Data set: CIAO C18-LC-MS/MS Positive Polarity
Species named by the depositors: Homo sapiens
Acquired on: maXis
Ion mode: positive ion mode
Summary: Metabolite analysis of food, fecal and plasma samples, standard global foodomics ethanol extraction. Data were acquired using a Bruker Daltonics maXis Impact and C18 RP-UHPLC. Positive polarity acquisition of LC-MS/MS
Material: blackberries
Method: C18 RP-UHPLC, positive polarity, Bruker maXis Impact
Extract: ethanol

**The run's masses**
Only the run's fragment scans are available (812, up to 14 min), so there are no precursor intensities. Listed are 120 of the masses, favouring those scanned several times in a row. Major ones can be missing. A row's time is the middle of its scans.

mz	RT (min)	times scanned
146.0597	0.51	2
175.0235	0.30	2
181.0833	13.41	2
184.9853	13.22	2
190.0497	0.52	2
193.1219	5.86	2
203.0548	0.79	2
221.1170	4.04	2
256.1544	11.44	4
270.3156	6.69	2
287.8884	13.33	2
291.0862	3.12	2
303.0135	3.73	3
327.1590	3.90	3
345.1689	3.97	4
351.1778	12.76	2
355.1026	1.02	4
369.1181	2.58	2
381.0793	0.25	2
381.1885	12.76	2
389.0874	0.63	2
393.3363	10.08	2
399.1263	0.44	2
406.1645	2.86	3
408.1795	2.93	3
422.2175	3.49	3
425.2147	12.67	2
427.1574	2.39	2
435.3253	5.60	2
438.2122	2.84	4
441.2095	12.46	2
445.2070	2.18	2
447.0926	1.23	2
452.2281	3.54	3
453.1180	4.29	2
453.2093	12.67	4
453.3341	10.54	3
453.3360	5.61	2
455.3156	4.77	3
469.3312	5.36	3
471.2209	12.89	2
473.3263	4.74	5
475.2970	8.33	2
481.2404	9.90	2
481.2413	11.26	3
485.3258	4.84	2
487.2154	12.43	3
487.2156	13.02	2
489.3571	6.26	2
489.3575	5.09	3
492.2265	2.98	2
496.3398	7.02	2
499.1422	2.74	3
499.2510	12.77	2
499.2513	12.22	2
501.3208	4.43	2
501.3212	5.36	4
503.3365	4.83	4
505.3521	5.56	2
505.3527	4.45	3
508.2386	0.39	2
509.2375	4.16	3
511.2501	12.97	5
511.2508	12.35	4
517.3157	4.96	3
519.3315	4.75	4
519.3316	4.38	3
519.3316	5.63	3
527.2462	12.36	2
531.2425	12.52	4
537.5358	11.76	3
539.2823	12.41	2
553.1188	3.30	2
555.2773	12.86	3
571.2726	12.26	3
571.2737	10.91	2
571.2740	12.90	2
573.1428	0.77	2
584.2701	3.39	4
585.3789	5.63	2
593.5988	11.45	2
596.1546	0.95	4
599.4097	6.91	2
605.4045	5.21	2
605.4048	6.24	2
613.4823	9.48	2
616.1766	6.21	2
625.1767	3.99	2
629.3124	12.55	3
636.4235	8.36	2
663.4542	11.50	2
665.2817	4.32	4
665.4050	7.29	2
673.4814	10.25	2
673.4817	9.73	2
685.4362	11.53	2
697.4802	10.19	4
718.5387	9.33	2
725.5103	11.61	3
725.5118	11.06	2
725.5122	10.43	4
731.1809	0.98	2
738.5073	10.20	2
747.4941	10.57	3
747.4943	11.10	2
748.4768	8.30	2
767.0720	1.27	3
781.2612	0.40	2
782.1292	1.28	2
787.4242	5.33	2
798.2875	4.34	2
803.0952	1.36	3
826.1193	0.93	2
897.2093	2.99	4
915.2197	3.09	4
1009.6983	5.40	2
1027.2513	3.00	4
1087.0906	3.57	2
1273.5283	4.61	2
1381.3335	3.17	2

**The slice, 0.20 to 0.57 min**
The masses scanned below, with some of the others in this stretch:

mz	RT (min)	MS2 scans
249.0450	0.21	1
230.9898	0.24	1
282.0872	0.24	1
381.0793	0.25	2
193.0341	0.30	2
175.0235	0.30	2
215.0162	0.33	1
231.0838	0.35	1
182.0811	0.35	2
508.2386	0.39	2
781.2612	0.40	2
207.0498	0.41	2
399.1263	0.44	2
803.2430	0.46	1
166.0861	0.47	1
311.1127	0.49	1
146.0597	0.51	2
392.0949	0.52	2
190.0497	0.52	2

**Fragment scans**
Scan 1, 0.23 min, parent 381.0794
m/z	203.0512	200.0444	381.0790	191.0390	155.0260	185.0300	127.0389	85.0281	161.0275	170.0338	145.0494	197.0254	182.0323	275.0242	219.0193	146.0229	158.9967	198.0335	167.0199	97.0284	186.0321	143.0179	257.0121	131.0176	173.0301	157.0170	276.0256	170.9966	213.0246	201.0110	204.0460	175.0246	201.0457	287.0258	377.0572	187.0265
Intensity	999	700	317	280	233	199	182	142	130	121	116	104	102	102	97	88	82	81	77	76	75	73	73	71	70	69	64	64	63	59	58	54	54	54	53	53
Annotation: The ion is C15H18NaO10+. This scan alone may not settle the call.
Fragment ions:
381.0790 C15H18NaO10+ precursor
213.0246 C5H9O9+
203.0512 C6H12NaO6+
200.0444 C10H9NaO3+•
170.0338 C9H7NaO2+•
145.0494 C6H9O4+
127.0389 C6H7O3+
97.0284 C5H5O2+
85.0281 C4H5O2+

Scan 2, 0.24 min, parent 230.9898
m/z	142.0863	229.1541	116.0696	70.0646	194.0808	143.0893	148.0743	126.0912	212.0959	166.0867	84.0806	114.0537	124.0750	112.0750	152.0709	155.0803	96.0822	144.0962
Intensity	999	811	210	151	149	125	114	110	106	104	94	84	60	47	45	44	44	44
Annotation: Not annotated.

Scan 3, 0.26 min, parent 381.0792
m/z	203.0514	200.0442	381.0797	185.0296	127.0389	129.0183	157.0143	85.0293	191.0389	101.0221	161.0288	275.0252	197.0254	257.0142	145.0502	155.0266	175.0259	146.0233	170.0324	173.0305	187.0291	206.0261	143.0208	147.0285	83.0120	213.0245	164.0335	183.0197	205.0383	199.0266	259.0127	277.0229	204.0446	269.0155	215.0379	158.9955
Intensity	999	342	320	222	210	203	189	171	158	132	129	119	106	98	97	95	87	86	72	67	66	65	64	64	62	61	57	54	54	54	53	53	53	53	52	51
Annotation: Best ion formula, uncertain: C15H18NaO10+. This scan alone may not settle the call.
Fragment ions:
381.0797 C15H18NaO10+ precursor
213.0245 C5H9O9+
203.0514 C6H12NaO6+
200.0442 C10H9NaO3+•
185.0296 C4H9O8+
147.0285 C5H7O5+
145.0502 C6H9O4+
129.0183 C5H5O4+
127.0389 C6H7O3+
101.0221 C4H5O3+
83.0120 C4H3O2+

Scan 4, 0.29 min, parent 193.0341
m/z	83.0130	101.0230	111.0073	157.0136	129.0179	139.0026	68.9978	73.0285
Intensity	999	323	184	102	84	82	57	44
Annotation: Likely formula C6H8O7 ([M+H]+, ion C6H9O7+).
Possible structures for C6H8O7 [M+H]+ (probability):
Citric acid, O=C(O)CC(O)(CC(=O)O)C(=O)O, p=0.41
2,3,4,5-tetrahydroxy-6-oxohex-2-enoic acid, O=CC(O)C(O)C(O)=C(O)C(=O)O, p=0.17
2-[(3R)-3,5,5-trihydroxy-2-oxooxolan-3-yl]acetic acid, O=C(O)CC1(O)CC(O)(O)OC1=O, p=0.05
3,5,6-trihydroxy-4-oxooxane-2-carboxylic acid, O=C1C(O)C(O)OC(C(=O)O)C1O, p=0.05
something else, p=0.32
Fragment ions:
157.0136 C6H5O5+ (loss of 2 H2O)
129.0179 C5H5O4+ (loss of CH2O2 + H2O)
111.0073 C5H3O3+
101.0230 C4H5O3+ (loss of C2H4O4)
83.0130 C4H3O2+
73.0285 C3H5O2+
68.9978 C3HO2+

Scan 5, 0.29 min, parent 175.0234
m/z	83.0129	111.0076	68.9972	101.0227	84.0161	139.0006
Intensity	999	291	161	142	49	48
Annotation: Appears at about the same time as scan 4, and together they fit one molecule, C6H8O7, as [M+H]+ there and [M+H-H2O]+ here. That would make the ion C6H7O6+.
Fragment ions:
111.0076 C5H3O3+ (loss of CH2O2 + H2O)
101.0227 C4H5O3+ (loss of C2H2O3)
83.0129 C4H3O2+ (loss of C2H4O4)
68.9972 C3HO2+

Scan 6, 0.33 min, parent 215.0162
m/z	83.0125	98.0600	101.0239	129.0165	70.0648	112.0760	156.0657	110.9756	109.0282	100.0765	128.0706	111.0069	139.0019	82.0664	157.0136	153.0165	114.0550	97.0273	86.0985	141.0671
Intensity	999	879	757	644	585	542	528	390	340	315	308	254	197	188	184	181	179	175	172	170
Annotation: Elutes with scan 4, and the two masses fit one molecule, C6H8O7, as [M+H]+ there and [M+Na]+ here. Going by this scan only: Losses from the precursor: C3H2O3 to 129.0165. Low-mass fragments fit 111.0069 C5H3O3+, 83.0125 C4H3O2+.

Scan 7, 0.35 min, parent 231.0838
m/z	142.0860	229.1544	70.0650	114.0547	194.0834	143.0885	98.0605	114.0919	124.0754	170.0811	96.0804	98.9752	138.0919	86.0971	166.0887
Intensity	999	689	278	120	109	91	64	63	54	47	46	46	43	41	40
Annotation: Low-mass fragments fit 124.0754 C7H10NO+, 114.0547 C5H8NO2+, 70.0650 C4H8N+. Often a marker: 70.0650 (proline immonium); isomers are possible.

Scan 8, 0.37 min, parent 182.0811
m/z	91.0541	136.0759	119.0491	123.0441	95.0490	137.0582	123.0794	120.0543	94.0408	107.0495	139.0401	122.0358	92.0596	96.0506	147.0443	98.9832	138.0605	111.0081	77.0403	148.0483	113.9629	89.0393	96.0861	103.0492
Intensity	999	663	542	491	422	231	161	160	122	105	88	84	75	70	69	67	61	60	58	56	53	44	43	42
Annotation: C9H11NO3, [M+H]+: Tyrosine or an isomer (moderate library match). NC(Cc1ccc(O)cc1)C(=O)O. Class: Organic acids and derivatives > Carboxylic acids and derivatives.
Fragment ions:
136.0759 C8H10NO+ (loss of CH2O2)
119.0491 C8H7O+ (loss of CH5NO2)
107.0495 C7H7O+ (loss of C2H5NO2)
95.0490 C6H7O+ (loss of C3H5NO2)
91.0541 C7H7+ (loss of C2H5NO3)

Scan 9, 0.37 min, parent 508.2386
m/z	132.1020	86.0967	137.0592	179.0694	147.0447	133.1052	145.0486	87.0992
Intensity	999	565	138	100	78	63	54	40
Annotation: Best ion formula, uncertain: C22H38NO12+. The call may need more than this one scan.
Fragment ions:
179.0694 C10H11O3+
147.0447 C9H7O2+
145.0486 C6H9O4+
137.0592 C8H9O2+

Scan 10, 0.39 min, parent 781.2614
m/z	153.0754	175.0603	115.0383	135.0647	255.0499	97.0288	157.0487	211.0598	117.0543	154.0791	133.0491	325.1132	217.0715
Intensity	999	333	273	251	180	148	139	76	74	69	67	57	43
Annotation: Best ion formula, uncertain: C29H49O24+.
Fragment ions:
325.1132 C12H21O10+
255.0499 C11H11O7+
211.0598 C10H11O5+
175.0603 C7H11O5+
157.0487 C7H9O4+
153.0754 C5H13O5+
135.0647 C5H11O4+
133.0491 C5H9O4+
117.0543 C5H9O3+
115.0383 C5H7O3+
97.0288 C5H5O2+

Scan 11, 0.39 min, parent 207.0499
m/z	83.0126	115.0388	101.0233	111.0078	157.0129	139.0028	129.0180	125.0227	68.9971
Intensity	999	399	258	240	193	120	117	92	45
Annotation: The ion is C7H11O7+. Class: Carboxylic acids and derivatives.
Fragment ions:
157.0129 C6H5O5+
129.0180 C5H5O4+ (loss of C2H6O3)
125.0227 C6H5O3+
115.0388 C5H7O3+ (loss of C2H4O4)
111.0078 C5H3O3+
101.0233 C4H5O3+
83.0126 C4H3O2+
68.9971 C3HO2+

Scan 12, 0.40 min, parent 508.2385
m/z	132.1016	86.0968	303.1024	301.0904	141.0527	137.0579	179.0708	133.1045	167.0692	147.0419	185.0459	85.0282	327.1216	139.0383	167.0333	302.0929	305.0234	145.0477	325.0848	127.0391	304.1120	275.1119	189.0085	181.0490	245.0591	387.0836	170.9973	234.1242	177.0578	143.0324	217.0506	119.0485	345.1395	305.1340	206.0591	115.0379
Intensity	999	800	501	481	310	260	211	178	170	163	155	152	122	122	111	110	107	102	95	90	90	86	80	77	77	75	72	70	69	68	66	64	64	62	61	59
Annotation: Best ion formula, uncertain: C22H38NO12+. The call may need more than this one scan.
Fragment ions:
345.1395 C12H25O11+
301.0904 C13H17O8+
275.1119 C12H19O7+
245.0591 C17H9O2+
206.0591 C14H8NO+
185.0459 C11H7NO2+•
181.0490 C9H9O4+
179.0708 C10H11O3+
167.0692 C9H11O3+
167.0333 C8H7O4+
139.0383 C7H7O3+
127.0391 C6H7O3+
119.0485 C8H7O+
115.0379 C5H7O3+
85.0282 C4H5O2+

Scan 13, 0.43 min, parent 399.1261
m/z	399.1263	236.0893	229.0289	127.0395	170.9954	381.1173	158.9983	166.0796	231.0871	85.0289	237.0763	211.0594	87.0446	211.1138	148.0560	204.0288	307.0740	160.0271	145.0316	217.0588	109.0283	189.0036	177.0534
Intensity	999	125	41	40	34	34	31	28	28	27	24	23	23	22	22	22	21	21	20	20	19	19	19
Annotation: Low-mass fragments fit 109.0283 C6H5O2+, 85.0289 C4H5O2+.

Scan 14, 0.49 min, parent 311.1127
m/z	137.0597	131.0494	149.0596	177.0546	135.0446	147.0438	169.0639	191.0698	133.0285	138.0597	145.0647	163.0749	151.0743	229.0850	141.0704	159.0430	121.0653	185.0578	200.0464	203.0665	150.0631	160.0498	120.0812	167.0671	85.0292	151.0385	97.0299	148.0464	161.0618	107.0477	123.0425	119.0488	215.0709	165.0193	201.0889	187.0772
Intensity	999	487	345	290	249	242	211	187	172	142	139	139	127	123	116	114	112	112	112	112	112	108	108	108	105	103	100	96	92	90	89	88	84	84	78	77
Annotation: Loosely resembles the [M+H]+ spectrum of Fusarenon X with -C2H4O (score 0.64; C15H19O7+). Losses from the precursor: C6H10O5 to 149.0596, C6H12O6 to 131.0494. Low-mass fragments fit 137.0597 C8H9O2+.

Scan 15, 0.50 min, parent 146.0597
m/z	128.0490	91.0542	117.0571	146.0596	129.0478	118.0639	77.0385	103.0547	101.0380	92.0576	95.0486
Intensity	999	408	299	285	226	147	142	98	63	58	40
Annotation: The ion is C9H8NO+. Class: Isoquinolines and derivatives.
Fragment ions:
146.0596 C9H8NO+ precursor
128.0490 C9H6N+ (loss of H2O)
117.0571 C8H7N+•
103.0547 C8H7+ (loss of HNCO)
101.0380 C8H5+ (loss of CH3NO)
91.0542 C7H7+ (loss of C2HNO)
77.0385 C6H5+ (loss of C3H3NO)

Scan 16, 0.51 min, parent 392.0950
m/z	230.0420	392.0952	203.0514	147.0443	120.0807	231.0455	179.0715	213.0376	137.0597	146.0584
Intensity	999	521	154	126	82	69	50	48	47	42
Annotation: Likely formula C16H19NO9 ([M+Na]+, ion C16H19NNaO9+).
Possible structures for C16H19NO9 [M+Na]+ (probability):
O=C(O)CC1(OC2OC(CO)C(O)C(O)C2O)C(=O)Nc2ccccc21, p=0.15
something else, p=0.85
Fragment ions:
392.0952 C16H19NNaO9+ precursor
230.0420 C10H9NNaO4+
203.0514 C6H12NaO6+
147.0443 C9H7O2+
137.0597 C8H9O2+
120.0807 C8H10N+

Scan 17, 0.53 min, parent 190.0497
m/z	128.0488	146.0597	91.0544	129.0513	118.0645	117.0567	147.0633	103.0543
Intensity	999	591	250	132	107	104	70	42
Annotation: The ion is C10H8NO3+.
Possible structures (probability):
2-hydroxyquinolin-1-ium-1-carboxylic acid, O=C(O)[n+]1c(O)ccc2ccccc21 as [M+H]+, p=0.23
quinolin-8-yl hydrogen carbonate, O=C(O)Oc1cccc2cccnc12 as [M+H]+, p=0.13
1-oxoisoquinoline-2-carboxylic acid, O=C(O)n1ccc2ccccc2c1=O as [M+H]+, p=0.10
4-oxoquinoline-1-carboxylic acid, O=C(O)n1ccc(=O)c2ccccc21 as [M+H]+, p=0.07
something else, p=0.47
Fragment ions:
146.0597 C9H8NO+ (loss of CO2)
128.0488 C9H6N+ (loss of CH2O3)
118.0645 C8H8N+ (loss of C2O3)
117.0567 C8H7N+•
103.0543 C8H7+ (loss of C2HNO3)
91.0544 C7H7+ (loss of C3HNO3)

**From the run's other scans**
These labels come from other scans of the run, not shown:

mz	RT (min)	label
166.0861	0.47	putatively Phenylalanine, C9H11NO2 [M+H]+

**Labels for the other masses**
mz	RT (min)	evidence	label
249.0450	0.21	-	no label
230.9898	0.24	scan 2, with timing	probably [M+K]+ of the molecule that gives 193.0341 (C6H8O7)
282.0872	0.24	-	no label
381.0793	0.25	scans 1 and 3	probably C15H18NaO10+
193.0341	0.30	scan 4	probably C6H8O7 [M+H]+
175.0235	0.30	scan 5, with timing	probably [M+H-H2O]+ of the molecule that gives 193.0341 (C6H8O7)
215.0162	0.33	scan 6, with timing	probably [M+Na]+ of the molecule that gives 193.0341 (C6H8O7)
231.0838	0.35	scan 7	no label
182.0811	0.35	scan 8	tentatively Tyrosine or an isomer, C9H11NO3 [M+H]+
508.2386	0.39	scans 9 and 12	tentatively C22H38NO12+
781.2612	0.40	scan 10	tentatively C29H49O24+
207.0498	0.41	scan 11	C7H11O7+
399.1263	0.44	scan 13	no label
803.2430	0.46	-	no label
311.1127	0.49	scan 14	no label
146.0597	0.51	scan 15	C9H8NO+
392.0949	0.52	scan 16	probably C16H19NO9 [M+Na]+
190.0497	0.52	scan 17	C10H8NO3+

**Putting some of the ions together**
- At 0.30 min, 4 masses probably come from one molecule, C6H8O7: 193.0341 [M+H]+, 215.0162 [M+Na]+, 230.9898 [M+K]+ and 175.0235 [M+H-H2O]+.